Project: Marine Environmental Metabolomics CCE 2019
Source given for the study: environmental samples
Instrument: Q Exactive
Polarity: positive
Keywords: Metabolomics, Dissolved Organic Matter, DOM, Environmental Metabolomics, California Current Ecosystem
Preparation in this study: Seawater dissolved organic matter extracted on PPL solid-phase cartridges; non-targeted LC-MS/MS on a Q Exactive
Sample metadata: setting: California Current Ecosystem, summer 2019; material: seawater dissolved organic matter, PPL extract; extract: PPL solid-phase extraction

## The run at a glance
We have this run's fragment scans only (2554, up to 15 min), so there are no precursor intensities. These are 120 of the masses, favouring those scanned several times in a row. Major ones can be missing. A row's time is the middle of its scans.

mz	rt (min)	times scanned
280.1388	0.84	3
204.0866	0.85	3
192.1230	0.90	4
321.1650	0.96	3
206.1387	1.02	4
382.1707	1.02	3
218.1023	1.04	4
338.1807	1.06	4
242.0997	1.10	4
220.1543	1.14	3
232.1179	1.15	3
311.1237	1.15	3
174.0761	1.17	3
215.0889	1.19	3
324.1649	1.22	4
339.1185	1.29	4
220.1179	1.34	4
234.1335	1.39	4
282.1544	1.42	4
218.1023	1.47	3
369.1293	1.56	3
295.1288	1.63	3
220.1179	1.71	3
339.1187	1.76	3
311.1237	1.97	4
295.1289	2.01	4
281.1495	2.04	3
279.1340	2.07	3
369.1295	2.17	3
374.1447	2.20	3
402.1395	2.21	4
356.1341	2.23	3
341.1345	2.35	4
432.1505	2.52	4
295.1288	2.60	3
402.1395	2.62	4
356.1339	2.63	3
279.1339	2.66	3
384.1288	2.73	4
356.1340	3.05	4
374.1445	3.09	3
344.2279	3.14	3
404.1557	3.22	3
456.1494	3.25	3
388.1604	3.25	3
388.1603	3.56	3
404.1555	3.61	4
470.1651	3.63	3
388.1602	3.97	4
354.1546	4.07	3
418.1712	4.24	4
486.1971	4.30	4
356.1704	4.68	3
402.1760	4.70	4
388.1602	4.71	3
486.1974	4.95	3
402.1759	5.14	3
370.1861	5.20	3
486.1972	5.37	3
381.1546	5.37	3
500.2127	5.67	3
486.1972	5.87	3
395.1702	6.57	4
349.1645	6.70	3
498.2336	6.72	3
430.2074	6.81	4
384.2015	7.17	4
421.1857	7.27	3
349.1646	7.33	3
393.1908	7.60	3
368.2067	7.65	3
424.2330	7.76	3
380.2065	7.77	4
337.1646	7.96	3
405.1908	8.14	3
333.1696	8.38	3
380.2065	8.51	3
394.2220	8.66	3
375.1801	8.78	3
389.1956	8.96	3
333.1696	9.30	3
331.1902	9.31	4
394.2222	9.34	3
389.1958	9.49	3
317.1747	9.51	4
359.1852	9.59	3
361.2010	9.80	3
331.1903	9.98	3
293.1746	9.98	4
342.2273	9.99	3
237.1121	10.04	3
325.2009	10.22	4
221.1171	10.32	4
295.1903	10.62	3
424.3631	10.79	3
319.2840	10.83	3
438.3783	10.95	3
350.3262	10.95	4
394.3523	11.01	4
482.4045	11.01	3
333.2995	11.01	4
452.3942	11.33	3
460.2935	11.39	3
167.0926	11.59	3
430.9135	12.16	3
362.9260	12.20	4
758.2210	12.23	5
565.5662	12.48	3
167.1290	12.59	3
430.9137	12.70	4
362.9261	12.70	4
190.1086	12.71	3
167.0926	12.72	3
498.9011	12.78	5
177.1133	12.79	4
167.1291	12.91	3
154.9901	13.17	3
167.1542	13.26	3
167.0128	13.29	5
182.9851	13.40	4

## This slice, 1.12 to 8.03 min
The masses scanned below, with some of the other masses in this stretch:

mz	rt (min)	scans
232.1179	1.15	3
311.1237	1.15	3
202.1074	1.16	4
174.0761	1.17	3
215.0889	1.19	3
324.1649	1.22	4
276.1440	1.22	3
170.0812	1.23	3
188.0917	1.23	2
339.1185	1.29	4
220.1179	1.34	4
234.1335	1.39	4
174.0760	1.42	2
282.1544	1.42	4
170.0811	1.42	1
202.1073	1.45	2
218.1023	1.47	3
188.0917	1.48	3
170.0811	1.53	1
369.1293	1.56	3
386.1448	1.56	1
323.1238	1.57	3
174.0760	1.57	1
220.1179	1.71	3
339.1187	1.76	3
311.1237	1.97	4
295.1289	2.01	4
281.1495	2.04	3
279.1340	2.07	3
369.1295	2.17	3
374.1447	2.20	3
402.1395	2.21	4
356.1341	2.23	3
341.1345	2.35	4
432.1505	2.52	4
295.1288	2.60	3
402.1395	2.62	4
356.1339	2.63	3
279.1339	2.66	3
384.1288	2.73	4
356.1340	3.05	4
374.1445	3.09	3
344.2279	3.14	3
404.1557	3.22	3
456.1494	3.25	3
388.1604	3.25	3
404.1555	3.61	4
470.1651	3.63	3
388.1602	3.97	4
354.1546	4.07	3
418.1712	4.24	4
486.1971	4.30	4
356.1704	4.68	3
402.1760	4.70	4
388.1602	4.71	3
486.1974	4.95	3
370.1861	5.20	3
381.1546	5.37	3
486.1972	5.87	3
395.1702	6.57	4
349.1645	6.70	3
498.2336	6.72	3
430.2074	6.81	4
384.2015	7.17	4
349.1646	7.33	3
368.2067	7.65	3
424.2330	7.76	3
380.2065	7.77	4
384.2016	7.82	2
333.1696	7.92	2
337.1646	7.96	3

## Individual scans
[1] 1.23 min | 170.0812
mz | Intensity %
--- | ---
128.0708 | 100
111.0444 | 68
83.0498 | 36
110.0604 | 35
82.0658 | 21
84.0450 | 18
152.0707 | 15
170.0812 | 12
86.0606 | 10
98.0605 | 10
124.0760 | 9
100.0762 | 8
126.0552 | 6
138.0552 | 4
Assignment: The ion is C8H12NO3+. Possibly formed in the source.
Fragment ions:
170.0812 precursor
152.0707 C8H10NO2+ (loss of H2O)
128.0708 C6H10NO2+ (loss of C2H2O)
126.0552 C6H8NO2+ (loss of C2H4O)
124.0760 C7H10NO+ (loss of CH2O2)
111.0444 C6H7O2+ (loss of C2H5NO)
110.0604 C6H8NO+ (loss of C2H4O2)
100.0762 C5H10NO+ (loss of C3H2O2)
98.0605 C5H8NO+ (loss of C3H4O2)
86.0606 C4H8NO+ (loss of C4H4O2)
84.0450 C4H6NO+ (loss of C4H6O2)
83.0498 C5H7O+ (loss of C3H5NO2)
82.0658 C5H8N+ (loss of C3H4O3)

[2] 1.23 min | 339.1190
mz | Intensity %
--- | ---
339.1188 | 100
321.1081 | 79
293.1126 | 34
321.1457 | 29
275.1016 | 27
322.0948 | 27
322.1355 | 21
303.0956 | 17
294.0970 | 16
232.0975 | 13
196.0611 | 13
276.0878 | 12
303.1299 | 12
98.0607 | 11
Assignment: The ion is C15H19N2O7+.
Fragment ions:
339.1188 precursor
321.1081 C15H17N2O6+ (loss of H2O)
294.0970 C14H16NO6+ (loss of CH3NO)
276.0878 C14H14NO5+ (loss of CH5NO2)
275.1016 C11H17NO7+•
232.0975 C13H14NO3+
196.0611 C9H10NO4+
98.0607 C5H8NO+

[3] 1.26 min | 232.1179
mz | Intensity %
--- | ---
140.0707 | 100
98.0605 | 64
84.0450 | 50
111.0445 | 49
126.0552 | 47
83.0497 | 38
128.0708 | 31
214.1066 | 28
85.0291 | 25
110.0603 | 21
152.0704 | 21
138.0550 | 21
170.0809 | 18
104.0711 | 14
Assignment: The ion is C10H18NO5+.
Fragment ions:
170.0809 C8H12NO3+ (loss of C2H6O2)
152.0704 C8H10NO2+
140.0707 C7H10NO2+ (loss of C3H8O3)
138.0550 C7H8NO2+
128.0708 C6H10NO2+
126.0552 C6H8NO2+
111.0445 C6H7O2+
110.0603 C6H8NO+
104.0711 C4H10NO2+
98.0605 C5H8NO+
85.0291 C4H5O2+
84.0450 C4H6NO+
83.0497 C5H7O+

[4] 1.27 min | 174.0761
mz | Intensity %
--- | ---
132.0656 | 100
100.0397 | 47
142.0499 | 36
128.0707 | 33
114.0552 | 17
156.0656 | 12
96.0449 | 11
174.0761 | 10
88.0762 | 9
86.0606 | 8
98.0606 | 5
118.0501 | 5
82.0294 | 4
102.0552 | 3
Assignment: Likely formula C7H11NO4 ([M+H]+, ion C7H12NO4+).
Fragment ions:
174.0761 precursor
156.0656 C7H10NO3+ (loss of H2O)
142.0499 C6H8NO3+ (loss of CH4O)
132.0656 C5H10NO3+ (loss of C2H2O)
128.0707 C6H10NO2+ (loss of CH2O2)
118.0501 C4H8NO3+ (loss of C3H4O)
114.0552 C5H8NO2+ (loss of C2H4O2)
100.0397 C4H6NO2+ (loss of C3H6O2)
98.0606 C5H8NO+ (loss of C2H4O3)
96.0449 C5H6NO+ (loss of C2H6O3)
88.0762 C4H10NO+ (loss of C3H2O3)
86.0606 C4H8NO+ (loss of C3H4O3)
82.0294 C4H4NO+ (loss of C3H8O3)

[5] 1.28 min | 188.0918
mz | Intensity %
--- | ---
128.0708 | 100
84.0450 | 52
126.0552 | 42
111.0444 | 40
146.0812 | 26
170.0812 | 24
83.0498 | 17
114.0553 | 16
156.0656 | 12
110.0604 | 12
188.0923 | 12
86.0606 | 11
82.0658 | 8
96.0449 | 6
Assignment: The ion is C8H14NO4+. Possibly formed in the source.
Fragment ions:
188.0923 precursor
170.0812 C8H12NO3+ (loss of H2O)
156.0656 C7H10NO3+ (loss of CH4O)
146.0812 C6H12NO3+ (loss of C2H2O)
128.0708 C6H10NO2+ (loss of C2H4O2)
126.0552 C6H8NO2+ (loss of C2H6O2)
114.0553 C5H8NO2+ (loss of C3H6O2)
111.0444 C6H7O2+ (loss of C2H7NO2)
110.0604 C6H8NO+ (loss of C2H6O3)
96.0449 C5H6NO+ (loss of C3H8O3)
86.0606 C4H8NO+
84.0450 C4H6NO+
83.0498 C5H7O+
82.0658 C5H8N+

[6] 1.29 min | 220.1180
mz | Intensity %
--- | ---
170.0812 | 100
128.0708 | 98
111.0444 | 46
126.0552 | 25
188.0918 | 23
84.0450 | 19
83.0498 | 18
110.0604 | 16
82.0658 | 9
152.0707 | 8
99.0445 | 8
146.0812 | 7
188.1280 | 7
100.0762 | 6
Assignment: The ion is C9H18NO5+. Class: Organooxygen compounds.
Fragment ions:
188.0918 C8H14NO4+ (loss of CH4O)
170.0812 C8H12NO3+
152.0707 C8H10NO2+
146.0812 C6H12NO3+ (loss of C3H6O2)
128.0708 C6H10NO2+ (loss of C3H8O3)
126.0552 C6H8NO2+
111.0444 C6H7O2+
110.0604 C6H8NO+
100.0762 C5H10NO+
99.0445 C5H7O2+
84.0450 C4H6NO+
83.0498 C5H7O+
82.0658 C5H8N+

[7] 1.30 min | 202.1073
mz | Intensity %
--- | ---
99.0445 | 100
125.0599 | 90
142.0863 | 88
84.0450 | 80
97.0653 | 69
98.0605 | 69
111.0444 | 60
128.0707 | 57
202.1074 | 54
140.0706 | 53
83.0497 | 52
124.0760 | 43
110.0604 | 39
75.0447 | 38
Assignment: The ion is C9H16NO4+. Possibly formed in the source.
Fragment ions:
202.1074 precursor
142.0863 C7H12NO2+ (loss of C2H4O2)
140.0706 C7H10NO2+ (loss of C2H6O2)
128.0707 C6H10NO2+ (loss of C3H6O2)
125.0599 C7H9O2+ (loss of C2H7NO2)
124.0760 C7H10NO+ (loss of C2H6O3)
111.0444 C6H7O2+ (loss of C3H9NO2)
110.0604 C6H8NO+ (loss of C3H8O3)
99.0445 C5H7O2+
98.0605 C5H8NO+
97.0653 C6H9O+
84.0450 C4H6NO+
83.0497 C5H7O+
75.0447 C3H7O2+

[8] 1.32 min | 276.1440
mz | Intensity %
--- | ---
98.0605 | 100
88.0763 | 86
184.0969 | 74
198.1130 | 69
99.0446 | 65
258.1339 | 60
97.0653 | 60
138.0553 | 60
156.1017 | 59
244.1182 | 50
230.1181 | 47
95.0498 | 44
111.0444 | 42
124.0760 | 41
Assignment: Likely formula C12H21NO6 ([M+H]+, ion C12H22NO6+).
Fragment ions:
258.1339 C12H20NO5+ (loss of H2O)
244.1182 C11H18NO5+ (loss of CH4O)
198.1130 C10H16NO3+ (loss of C2H6O3)
184.0969 C9H14NO3+ (loss of C3H8O3)
156.1017 C8H14NO2+
138.0553 C7H8NO2+
124.0760 C7H10NO+
111.0444 C6H7O2+
99.0446 C5H7O2+
98.0605 C5H8NO+
97.0653 C6H9O+
95.0498 C6H7O+
88.0763 C4H10NO+

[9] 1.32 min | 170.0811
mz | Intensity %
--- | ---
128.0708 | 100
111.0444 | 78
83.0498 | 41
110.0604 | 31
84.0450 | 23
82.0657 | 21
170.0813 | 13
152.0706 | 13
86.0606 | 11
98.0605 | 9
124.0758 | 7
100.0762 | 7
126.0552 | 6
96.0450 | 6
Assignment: The ion is C8H12NO3+. Possibly formed in the source.
Fragment ions:
170.0813 precursor
152.0706 C8H10NO2+ (loss of H2O)
128.0708 C6H10NO2+ (loss of C2H2O)
126.0552 C6H8NO2+ (loss of C2H4O)
124.0758 C7H10NO+ (loss of CH2O2)
111.0444 C6H7O2+ (loss of C2H5NO)
110.0604 C6H8NO+ (loss of C2H4O2)
100.0762 C5H10NO+ (loss of C3H2O2)
98.0605 C5H8NO+ (loss of C3H4O2)
96.0450 C5H6NO+ (loss of C3H6O2)
86.0606 C4H8NO+ (loss of C4H4O2)
84.0450 C4H6NO+ (loss of C4H6O2)
83.0498 C5H7O+ (loss of C3H5NO2)
82.0657 C5H8N+ (loss of C3H4O3)

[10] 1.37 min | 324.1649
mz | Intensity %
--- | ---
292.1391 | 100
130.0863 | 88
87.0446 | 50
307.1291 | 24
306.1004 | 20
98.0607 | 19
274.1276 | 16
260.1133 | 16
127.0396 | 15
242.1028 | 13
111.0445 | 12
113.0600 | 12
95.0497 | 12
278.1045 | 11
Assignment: Likely formula C13H25NO8 ([M+H]+, ion C13H26NO8+). Class: Organooxygen compounds.
Fragment ions:
292.1391 C12H22NO7+ (loss of CH4O)
260.1133 C11H18NO6+
242.1028 C11H16NO5+
130.0863 C6H12NO2+
127.0396 C6H7O3+
113.0600 C6H9O2+
111.0445 C6H7O2+
98.0607 C5H8NO+
95.0497 C6H7O+
87.0446 C4H7O2+

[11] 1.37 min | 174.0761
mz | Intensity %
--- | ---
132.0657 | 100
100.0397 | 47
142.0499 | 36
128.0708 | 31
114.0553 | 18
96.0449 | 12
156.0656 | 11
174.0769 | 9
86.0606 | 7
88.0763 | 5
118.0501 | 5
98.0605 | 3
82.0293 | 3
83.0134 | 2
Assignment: Likely formula C7H11NO4 ([M+H]+, ion C7H12NO4+).
Fragment ions:
174.0769 precursor
156.0656 C7H10NO3+ (loss of H2O)
142.0499 C6H8NO3+ (loss of CH4O)
132.0657 C5H10NO3+ (loss of C2H2O)
128.0708 C6H10NO2+ (loss of CH2O2)
118.0501 C4H8NO3+ (loss of C3H4O)
114.0553 C5H8NO2+ (loss of C2H4O2)
100.0397 C4H6NO2+ (loss of C3H6O2)
96.0449 C5H6NO+ (loss of C2H6O3)
88.0763 C4H10NO+ (loss of C3H2O3)
86.0606 C4H8NO+ (loss of C3H4O3)

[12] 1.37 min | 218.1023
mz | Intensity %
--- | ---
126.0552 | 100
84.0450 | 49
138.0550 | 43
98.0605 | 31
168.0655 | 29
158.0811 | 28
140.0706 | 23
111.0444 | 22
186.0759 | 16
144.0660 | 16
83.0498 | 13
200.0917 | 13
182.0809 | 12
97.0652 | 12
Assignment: The ion is C9H16NO5+.
Fragment ions:
200.0917 C9H14NO4+ (loss of H2O)
186.0759 C8H12NO4+ (loss of CH4O)
182.0809 C9H12NO3+ (loss of 2 H2O)
168.0655 C8H10NO3+
158.0811 C7H12NO3+ (loss of C2H4O2)
144.0660 C6H10NO3+ (loss of C3H6O2)
140.0706 C7H10NO2+ (loss of C2H6O3)
138.0550 C7H8NO2+
126.0552 C6H8NO2+ (loss of C3H8O3)
111.0444 C6H7O2+
98.0605 C5H8NO+
97.0652 C6H9O+
84.0450 C4H6NO+
83.0498 C5H7O+

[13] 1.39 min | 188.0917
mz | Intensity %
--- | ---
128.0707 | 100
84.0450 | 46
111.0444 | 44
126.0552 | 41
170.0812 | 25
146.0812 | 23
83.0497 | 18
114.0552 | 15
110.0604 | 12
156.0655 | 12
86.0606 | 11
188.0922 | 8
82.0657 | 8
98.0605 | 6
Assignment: The ion is C8H14NO4+. Class: Organooxygen compounds. Possibly formed in the source.
Fragment ions:
188.0922 precursor
170.0812 C8H12NO3+ (loss of H2O)
156.0655 C7H10NO3+ (loss of CH4O)
146.0812 C6H12NO3+ (loss of C2H2O)
128.0707 C6H10NO2+ (loss of C2H4O2)
126.0552 C6H8NO2+ (loss of C2H6O2)
114.0552 C5H8NO2+ (loss of C3H6O2)
111.0444 C6H7O2+ (loss of C2H7NO2)
110.0604 C6H8NO+ (loss of C2H6O3)
98.0605 C5H8NO+ (loss of C3H6O3)
86.0606 C4H8NO+
84.0450 C4H6NO+
83.0497 C5H7O+
82.0657 C5H8N+

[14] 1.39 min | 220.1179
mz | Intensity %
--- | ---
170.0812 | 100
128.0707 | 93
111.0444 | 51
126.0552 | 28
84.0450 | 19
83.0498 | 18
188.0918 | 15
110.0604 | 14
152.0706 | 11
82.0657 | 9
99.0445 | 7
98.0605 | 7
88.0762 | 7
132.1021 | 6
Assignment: The ion is C9H18NO5+. Class: Organooxygen compounds.
Fragment ions:
188.0918 C8H14NO4+ (loss of CH4O)
170.0812 C8H12NO3+
152.0706 C8H10NO2+
132.1021 C6H14NO2+ (loss of C3H4O3)
128.0707 C6H10NO2+ (loss of C3H8O3)
126.0552 C6H8NO2+
111.0444 C6H7O2+
110.0604 C6H8NO+
99.0445 C5H7O2+
98.0605 C5H8NO+
88.0762 C4H10NO+
84.0450 C4H6NO+
83.0498 C5H7O+
82.0657 C5H8N+

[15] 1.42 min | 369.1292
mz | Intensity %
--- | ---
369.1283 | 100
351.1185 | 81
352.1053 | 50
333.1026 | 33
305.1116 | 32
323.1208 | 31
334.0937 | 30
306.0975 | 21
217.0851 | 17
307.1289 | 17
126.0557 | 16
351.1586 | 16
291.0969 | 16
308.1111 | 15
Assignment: The ion is C16H21N2O8+.
Fragment ions:
369.1283 precursor
351.1185 C16H19N2O7+ (loss of H2O)
334.0937 C16H16NO7+ (loss of H2O + NH3)
307.1289 C15H19N2O5+ (loss of CH2O3)
306.0975 C15H16NO6+ (loss of CH5NO2)
305.1116 C12H19NO8+•
126.0557 C6H8NO2+

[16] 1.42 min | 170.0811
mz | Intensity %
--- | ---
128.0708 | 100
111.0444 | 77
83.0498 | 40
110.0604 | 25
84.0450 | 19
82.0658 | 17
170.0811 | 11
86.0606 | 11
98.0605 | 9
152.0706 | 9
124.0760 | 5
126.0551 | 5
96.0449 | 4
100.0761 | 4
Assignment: The ion is C8H12NO3+. Possibly formed in the source.
Fragment ions:
170.0811 precursor
152.0706 C8H10NO2+ (loss of H2O)
128.0708 C6H10NO2+ (loss of C2H2O)
126.0551 C6H8NO2+ (loss of C2H4O)
124.0760 C7H10NO+ (loss of CH2O2)
111.0444 C6H7O2+ (loss of C2H5NO)
110.0604 C6H8NO+ (loss of C2H4O2)
100.0761 C5H10NO+ (loss of C3H2O2)
98.0605 C5H8NO+ (loss of C3H4O2)
96.0449 C5H6NO+ (loss of C3H6O2)
86.0606 C4H8NO+ (loss of C4H4O2)
84.0450 C4H6NO+ (loss of C4H6O2)
83.0498 C5H7O+ (loss of C3H5NO2)
82.0658 C5H8N+ (loss of C3H4O3)

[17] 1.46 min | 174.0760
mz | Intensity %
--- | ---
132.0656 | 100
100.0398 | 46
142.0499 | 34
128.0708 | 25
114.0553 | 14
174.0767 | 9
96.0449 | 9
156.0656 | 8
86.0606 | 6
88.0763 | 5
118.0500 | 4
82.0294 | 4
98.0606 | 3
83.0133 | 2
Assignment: Likely formula C7H11NO4 ([M+H]+, ion C7H12NO4+).
Fragment ions:
174.0767 precursor
156.0656 C7H10NO3+ (loss of H2O)
142.0499 C6H8NO3+ (loss of CH4O)
132.0656 C5H10NO3+ (loss of C2H2O)
128.0708 C6H10NO2+ (loss of CH2O2)
114.0553 C5H8NO2+ (loss of C2H4O2)
100.0398 C4H6NO2+ (loss of C3H6O2)
96.0449 C5H6NO+ (loss of C2H6O3)
88.0763 C4H10NO+ (loss of C3H2O3)
86.0606 C4H8NO+ (loss of C3H4O3)

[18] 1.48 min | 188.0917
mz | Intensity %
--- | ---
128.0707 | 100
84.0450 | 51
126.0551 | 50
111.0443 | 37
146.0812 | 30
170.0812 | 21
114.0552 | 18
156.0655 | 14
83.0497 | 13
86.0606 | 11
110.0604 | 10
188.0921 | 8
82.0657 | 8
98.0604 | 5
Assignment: The ion is C8H14NO4+. Class: Organooxygen compounds. Possibly formed in the source.
Fragment ions:
188.0921 precursor
170.0812 C8H12NO3+ (loss of H2O)
156.0655 C7H10NO3+ (loss of CH4O)
146.0812 C6H12NO3+ (loss of C2H2O)
128.0707 C6H10NO2+ (loss of C2H4O2)
126.0551 C6H8NO2+ (loss of C2H6O2)
114.0552 C5H8NO2+ (loss of C3H6O2)
111.0443 C6H7O2+ (loss of C2H7NO2)
110.0604 C6H8NO+ (loss of C2H6O3)
98.0604 C5H8NO+ (loss of C3H6O3)
86.0606 C4H8NO+
84.0450 C4H6NO+
83.0497 C5H7O+
82.0657 C5H8N+

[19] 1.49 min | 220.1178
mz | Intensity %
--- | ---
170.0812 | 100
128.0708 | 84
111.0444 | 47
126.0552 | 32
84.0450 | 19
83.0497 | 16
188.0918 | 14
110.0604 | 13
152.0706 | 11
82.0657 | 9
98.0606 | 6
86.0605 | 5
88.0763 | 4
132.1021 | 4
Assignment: Likely formula C9H17NO5 ([M+H]+, ion C9H18NO5+). Class: Organooxygen compounds.
Fragment ions:
188.0918 C8H14NO4+ (loss of CH4O)
170.0812 C8H12NO3+
152.0706 C8H10NO2+
128.0708 C6H10NO2+ (loss of C3H8O3)
126.0552 C6H8NO2+
111.0444 C6H7O2+
110.0604 C6H8NO+
98.0606 C5H8NO+
88.0763 C4H10NO+
86.0605 C4H8NO+
84.0450 C4H6NO+
83.0497 C5H7O+
82.0657 C5H8N+

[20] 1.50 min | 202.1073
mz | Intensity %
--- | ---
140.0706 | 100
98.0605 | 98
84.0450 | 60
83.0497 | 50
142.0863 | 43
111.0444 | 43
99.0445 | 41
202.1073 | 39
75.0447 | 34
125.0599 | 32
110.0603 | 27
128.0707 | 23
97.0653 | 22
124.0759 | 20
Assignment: The ion is C9H16NO4+. Possibly formed in the source.
Fragment ions:
202.1073 precursor
142.0863 C7H12NO2+ (loss of C2H4O2)
140.0706 C7H10NO2+ (loss of C2H6O2)
128.0707 C6H10NO2+ (loss of C3H6O2)
125.0599 C7H9O2+ (loss of C2H7NO2)
124.0759 C7H10NO+ (loss of C2H6O3)
111.0444 C6H7O2+ (loss of C3H9NO2)
110.0603 C6H8NO+ (loss of C3H8O3)
99.0445 C5H7O2+
98.0605 C5H8NO+
97.0653 C6H9O+
84.0450 C4H6NO+
83.0497 C5H7O+
75.0447 C3H7O2+

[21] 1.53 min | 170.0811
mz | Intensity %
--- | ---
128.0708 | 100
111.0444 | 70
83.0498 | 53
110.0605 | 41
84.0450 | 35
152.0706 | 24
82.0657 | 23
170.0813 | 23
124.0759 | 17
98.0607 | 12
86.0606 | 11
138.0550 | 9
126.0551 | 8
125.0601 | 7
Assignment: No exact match. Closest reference: 2-Acetamidophenol, CC(=O)Nc1ccccc1O ([M+H]+ 152.0706), shifted by +18.0106 (+H2O). Ion formula C8H12NO3+. The link is tentative.
Fragment ions:
170.0813 precursor
152.0706 C8H10NO2+ (loss of H2O)
128.0708 C6H10NO2+ (loss of C2H2O)
111.0444 C6H7O2+ (loss of C2H5NO)
110.0605 C6H8NO+ (loss of C2H4O2)
98.0607 C5H8NO+ (loss of C3H4O2)
83.0498 C5H7O+ (loss of C3H5NO2)
82.0657 C5H8N+ (loss of C3H4O3)

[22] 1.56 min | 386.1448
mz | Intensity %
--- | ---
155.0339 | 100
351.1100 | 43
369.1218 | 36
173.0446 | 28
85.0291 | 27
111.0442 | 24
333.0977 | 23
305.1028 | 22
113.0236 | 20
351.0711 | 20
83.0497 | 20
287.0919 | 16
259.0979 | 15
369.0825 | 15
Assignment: Likely formula C17H20O9 ([M+NH4]+, ion C17H24NO9+).
Fragment ions:
333.0977 C17H17O7+ (loss of 2 H2O + NH3)
305.1028 C16H17O6+
287.0919 C16H15O5+
259.0979 C15H15O4+
173.0446 C7H9O5+
155.0339 C7H7O4+
113.0236 C5H5O3+
111.0442 C6H7O2+
85.0291 C4H5O2+
83.0497 C5H7O+

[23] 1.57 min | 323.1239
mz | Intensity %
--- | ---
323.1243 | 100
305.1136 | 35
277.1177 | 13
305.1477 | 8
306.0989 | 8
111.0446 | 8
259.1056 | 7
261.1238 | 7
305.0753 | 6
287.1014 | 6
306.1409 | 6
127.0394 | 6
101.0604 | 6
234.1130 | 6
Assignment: The ion is C15H19N2O6+.
Fragment ions:
323.1243 precursor
306.0989 C15H16NO6+ (loss of NH3)
305.1136 C15H17N2O5+ (loss of H2O)
261.1238 C14H17N2O3+ (loss of CH2O3)
259.1056 C11H17NO6+•
234.1130 C13H16NO3+ (loss of C2H3NO3)
127.0394 C6H7O3+
111.0446 C6H7O2+
101.0604 C5H9O2+

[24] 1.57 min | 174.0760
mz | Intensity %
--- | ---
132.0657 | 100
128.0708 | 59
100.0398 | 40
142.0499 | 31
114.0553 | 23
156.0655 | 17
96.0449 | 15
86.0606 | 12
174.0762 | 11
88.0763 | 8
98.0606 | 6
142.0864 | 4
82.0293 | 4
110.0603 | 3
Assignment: The ion is C7H12NO4+.
Fragment ions:
174.0762 precursor
156.0655 C7H10NO3+ (loss of H2O)
142.0499 C6H8NO3+ (loss of CH4O)
132.0657 C5H10NO3+ (loss of C2H2O)
128.0708 C6H10NO2+ (loss of CH2O2)
114.0553 C5H8NO2+ (loss of C2H4O2)
100.0398 C4H6NO2+ (loss of C3H6O2)
98.0606 C5H8NO+ (loss of C2H4O3)
96.0449 C5H6NO+ (loss of C2H6O3)
88.0763 C4H10NO+ (loss of C3H2O3)
86.0606 C4H8NO+ (loss of C3H4O3)
82.0293 C4H4NO+ (loss of C3H8O3)

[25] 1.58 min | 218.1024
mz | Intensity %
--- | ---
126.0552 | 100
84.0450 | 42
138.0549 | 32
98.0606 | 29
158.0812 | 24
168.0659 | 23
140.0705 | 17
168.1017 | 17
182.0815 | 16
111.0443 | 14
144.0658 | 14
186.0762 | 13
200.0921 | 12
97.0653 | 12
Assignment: The ion is C9H16NO5+.
Fragment ions:
200.0921 C9H14NO4+ (loss of H2O)
186.0762 C8H12NO4+ (loss of CH4O)
182.0815 C9H12NO3+ (loss of 2 H2O)
168.0659 C8H10NO3+
158.0812 C7H12NO3+ (loss of C2H4O2)
144.0658 C6H10NO3+ (loss of C3H6O2)
140.0705 C7H10NO2+ (loss of C2H6O3)
138.0549 C7H8NO2+
126.0552 C6H8NO2+ (loss of C3H8O3)
111.0443 C6H7O2+
98.0606 C5H8NO+
97.0653 C6H9O+
84.0450 C4H6NO+

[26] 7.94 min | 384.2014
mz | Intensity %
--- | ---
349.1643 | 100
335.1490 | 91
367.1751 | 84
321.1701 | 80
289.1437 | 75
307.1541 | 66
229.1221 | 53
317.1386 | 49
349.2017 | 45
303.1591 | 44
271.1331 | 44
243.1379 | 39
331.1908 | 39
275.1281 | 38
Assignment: Likely formula C19H26O7 ([M+NH4]+, ion C19H30NO7+).
Fragment ions:
367.1751 C19H27O7+ (loss of NH3)
349.1643 C19H25O6+ (loss of H2O + NH3)
335.1490 C18H23O6+
321.1701 C18H25O5+ (loss of CH5NO2)
317.1386 C18H21O5+
307.1541 C17H23O5+ (loss of C2H7NO2)
303.1591 C18H23O4+
289.1437 C17H21O4+
275.1281 C16H19O4+
271.1331 C17H19O3+
243.1379 C16H19O2+

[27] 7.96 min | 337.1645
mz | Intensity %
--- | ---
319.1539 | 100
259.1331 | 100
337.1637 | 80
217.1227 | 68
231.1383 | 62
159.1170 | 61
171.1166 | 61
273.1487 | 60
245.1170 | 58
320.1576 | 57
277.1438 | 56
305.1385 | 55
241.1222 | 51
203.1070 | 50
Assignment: The ion is C18H25O6+.
Fragment ions:
337.1637 precursor
319.1539 C18H23O5+ (loss of H2O)
305.1385 C17H21O5+ (loss of CH4O)
277.1438 C16H21O4+ (loss of C2H4O2)
273.1487 C17H21O3+ (loss of CH2O2 + H2O)
259.1331 C16H19O3+ (loss of C2H6O3)
245.1170 C15H17O3+ (loss of C3H8O3)
241.1222 C16H17O2+
231.1383 C15H19O2+
217.1227 C14H17O2+
203.1070 C13H15O2+
171.1166 C13H15+
159.1170 C12H15+

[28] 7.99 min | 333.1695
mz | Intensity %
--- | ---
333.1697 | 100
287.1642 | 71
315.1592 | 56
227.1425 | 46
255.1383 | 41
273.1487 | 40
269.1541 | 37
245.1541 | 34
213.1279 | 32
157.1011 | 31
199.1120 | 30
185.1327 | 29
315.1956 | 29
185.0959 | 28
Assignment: The ion is C19H25O5+.
Fragment ions:
333.1697 precursor
315.1592 C19H23O4+ (loss of H2O)
287.1642 C18H23O3+ (loss of CH2O2)
273.1487 C17H21O3+ (loss of C2H4O2)
269.1541 C18H21O2+ (loss of CH2O2 + H2O)
255.1383 C17H19O2+ (loss of C2H6O3)
245.1541 C16H21O2+ (loss of C3H4O3)
213.1279 C15H17O+
199.1120 C14H15O+
185.1327 C14H17+
185.0959 C13H13O+
157.1011 C12H13+

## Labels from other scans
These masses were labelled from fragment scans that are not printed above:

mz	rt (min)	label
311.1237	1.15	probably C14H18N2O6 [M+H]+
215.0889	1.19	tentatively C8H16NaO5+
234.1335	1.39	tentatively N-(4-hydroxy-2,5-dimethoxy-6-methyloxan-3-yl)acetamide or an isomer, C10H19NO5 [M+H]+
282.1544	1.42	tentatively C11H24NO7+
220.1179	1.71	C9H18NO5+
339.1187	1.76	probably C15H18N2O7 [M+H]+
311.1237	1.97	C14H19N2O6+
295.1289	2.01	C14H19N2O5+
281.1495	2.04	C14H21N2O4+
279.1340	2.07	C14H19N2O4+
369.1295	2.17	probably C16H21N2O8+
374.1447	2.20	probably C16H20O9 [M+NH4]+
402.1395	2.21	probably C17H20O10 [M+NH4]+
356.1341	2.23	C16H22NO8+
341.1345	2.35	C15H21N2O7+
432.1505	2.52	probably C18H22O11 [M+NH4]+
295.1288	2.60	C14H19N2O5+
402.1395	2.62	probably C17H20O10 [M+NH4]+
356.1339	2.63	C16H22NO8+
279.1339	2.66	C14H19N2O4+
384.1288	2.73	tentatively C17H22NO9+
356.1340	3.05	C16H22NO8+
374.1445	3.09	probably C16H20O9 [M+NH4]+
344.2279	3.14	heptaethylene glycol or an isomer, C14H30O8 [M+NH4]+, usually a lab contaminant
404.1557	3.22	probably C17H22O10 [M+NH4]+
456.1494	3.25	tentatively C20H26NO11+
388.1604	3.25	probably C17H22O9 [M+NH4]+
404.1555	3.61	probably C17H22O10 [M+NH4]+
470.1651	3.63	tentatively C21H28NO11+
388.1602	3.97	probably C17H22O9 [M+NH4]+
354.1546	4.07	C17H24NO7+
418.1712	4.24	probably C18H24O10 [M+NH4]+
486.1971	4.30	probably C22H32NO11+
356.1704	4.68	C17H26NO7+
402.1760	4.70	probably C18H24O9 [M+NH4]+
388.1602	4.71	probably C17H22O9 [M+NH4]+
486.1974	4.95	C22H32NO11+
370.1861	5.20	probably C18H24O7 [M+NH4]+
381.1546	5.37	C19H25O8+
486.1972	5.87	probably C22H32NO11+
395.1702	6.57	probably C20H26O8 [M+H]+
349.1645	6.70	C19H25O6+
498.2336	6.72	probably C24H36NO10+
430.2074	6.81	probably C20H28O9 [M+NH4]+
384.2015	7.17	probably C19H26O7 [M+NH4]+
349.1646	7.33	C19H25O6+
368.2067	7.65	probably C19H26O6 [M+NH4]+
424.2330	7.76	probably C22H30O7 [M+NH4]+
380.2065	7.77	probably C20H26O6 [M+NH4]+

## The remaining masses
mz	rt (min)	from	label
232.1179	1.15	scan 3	C10H18NO5+
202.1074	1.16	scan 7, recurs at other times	C9H16NO4+ (perhaps background, or a peak's tail)
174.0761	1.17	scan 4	probably C7H11NO4 [M+H]+
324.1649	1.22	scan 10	probably C13H25NO8 [M+H]+
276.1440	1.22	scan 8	probably C12H21NO6 [M+H]+
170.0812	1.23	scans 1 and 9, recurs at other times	C8H12NO3+ (perhaps background, or a peak's tail)
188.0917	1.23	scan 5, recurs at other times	C8H14NO4+ (perhaps background, or a peak's tail)
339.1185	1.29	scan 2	C15H19N2O7+
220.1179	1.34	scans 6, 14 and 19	probably C9H17NO5 [M+H]+
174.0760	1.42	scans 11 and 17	probably C7H11NO4 [M+H]+
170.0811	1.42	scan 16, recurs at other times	C8H12NO3+ (perhaps background, or a peak's tail)
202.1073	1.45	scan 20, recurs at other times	C9H16NO4+ (perhaps background, or a peak's tail)
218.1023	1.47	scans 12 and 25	C9H16NO5+
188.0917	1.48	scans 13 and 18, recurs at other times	C8H14NO4+ (perhaps background, or a peak's tail)
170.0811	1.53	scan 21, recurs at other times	C8H12NO3+ (perhaps background, or a peak's tail)
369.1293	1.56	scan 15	C16H21N2O8+
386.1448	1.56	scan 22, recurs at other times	probably C17H20O9 [M+NH4]+ (perhaps background, or a peak's tail)
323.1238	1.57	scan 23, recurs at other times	C15H19N2O6+ (perhaps background, or a peak's tail)
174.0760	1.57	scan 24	C7H12NO4+
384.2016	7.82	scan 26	probably C19H26O7 [M+NH4]+
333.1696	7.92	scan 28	C19H25O5+
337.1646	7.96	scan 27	C18H25O6+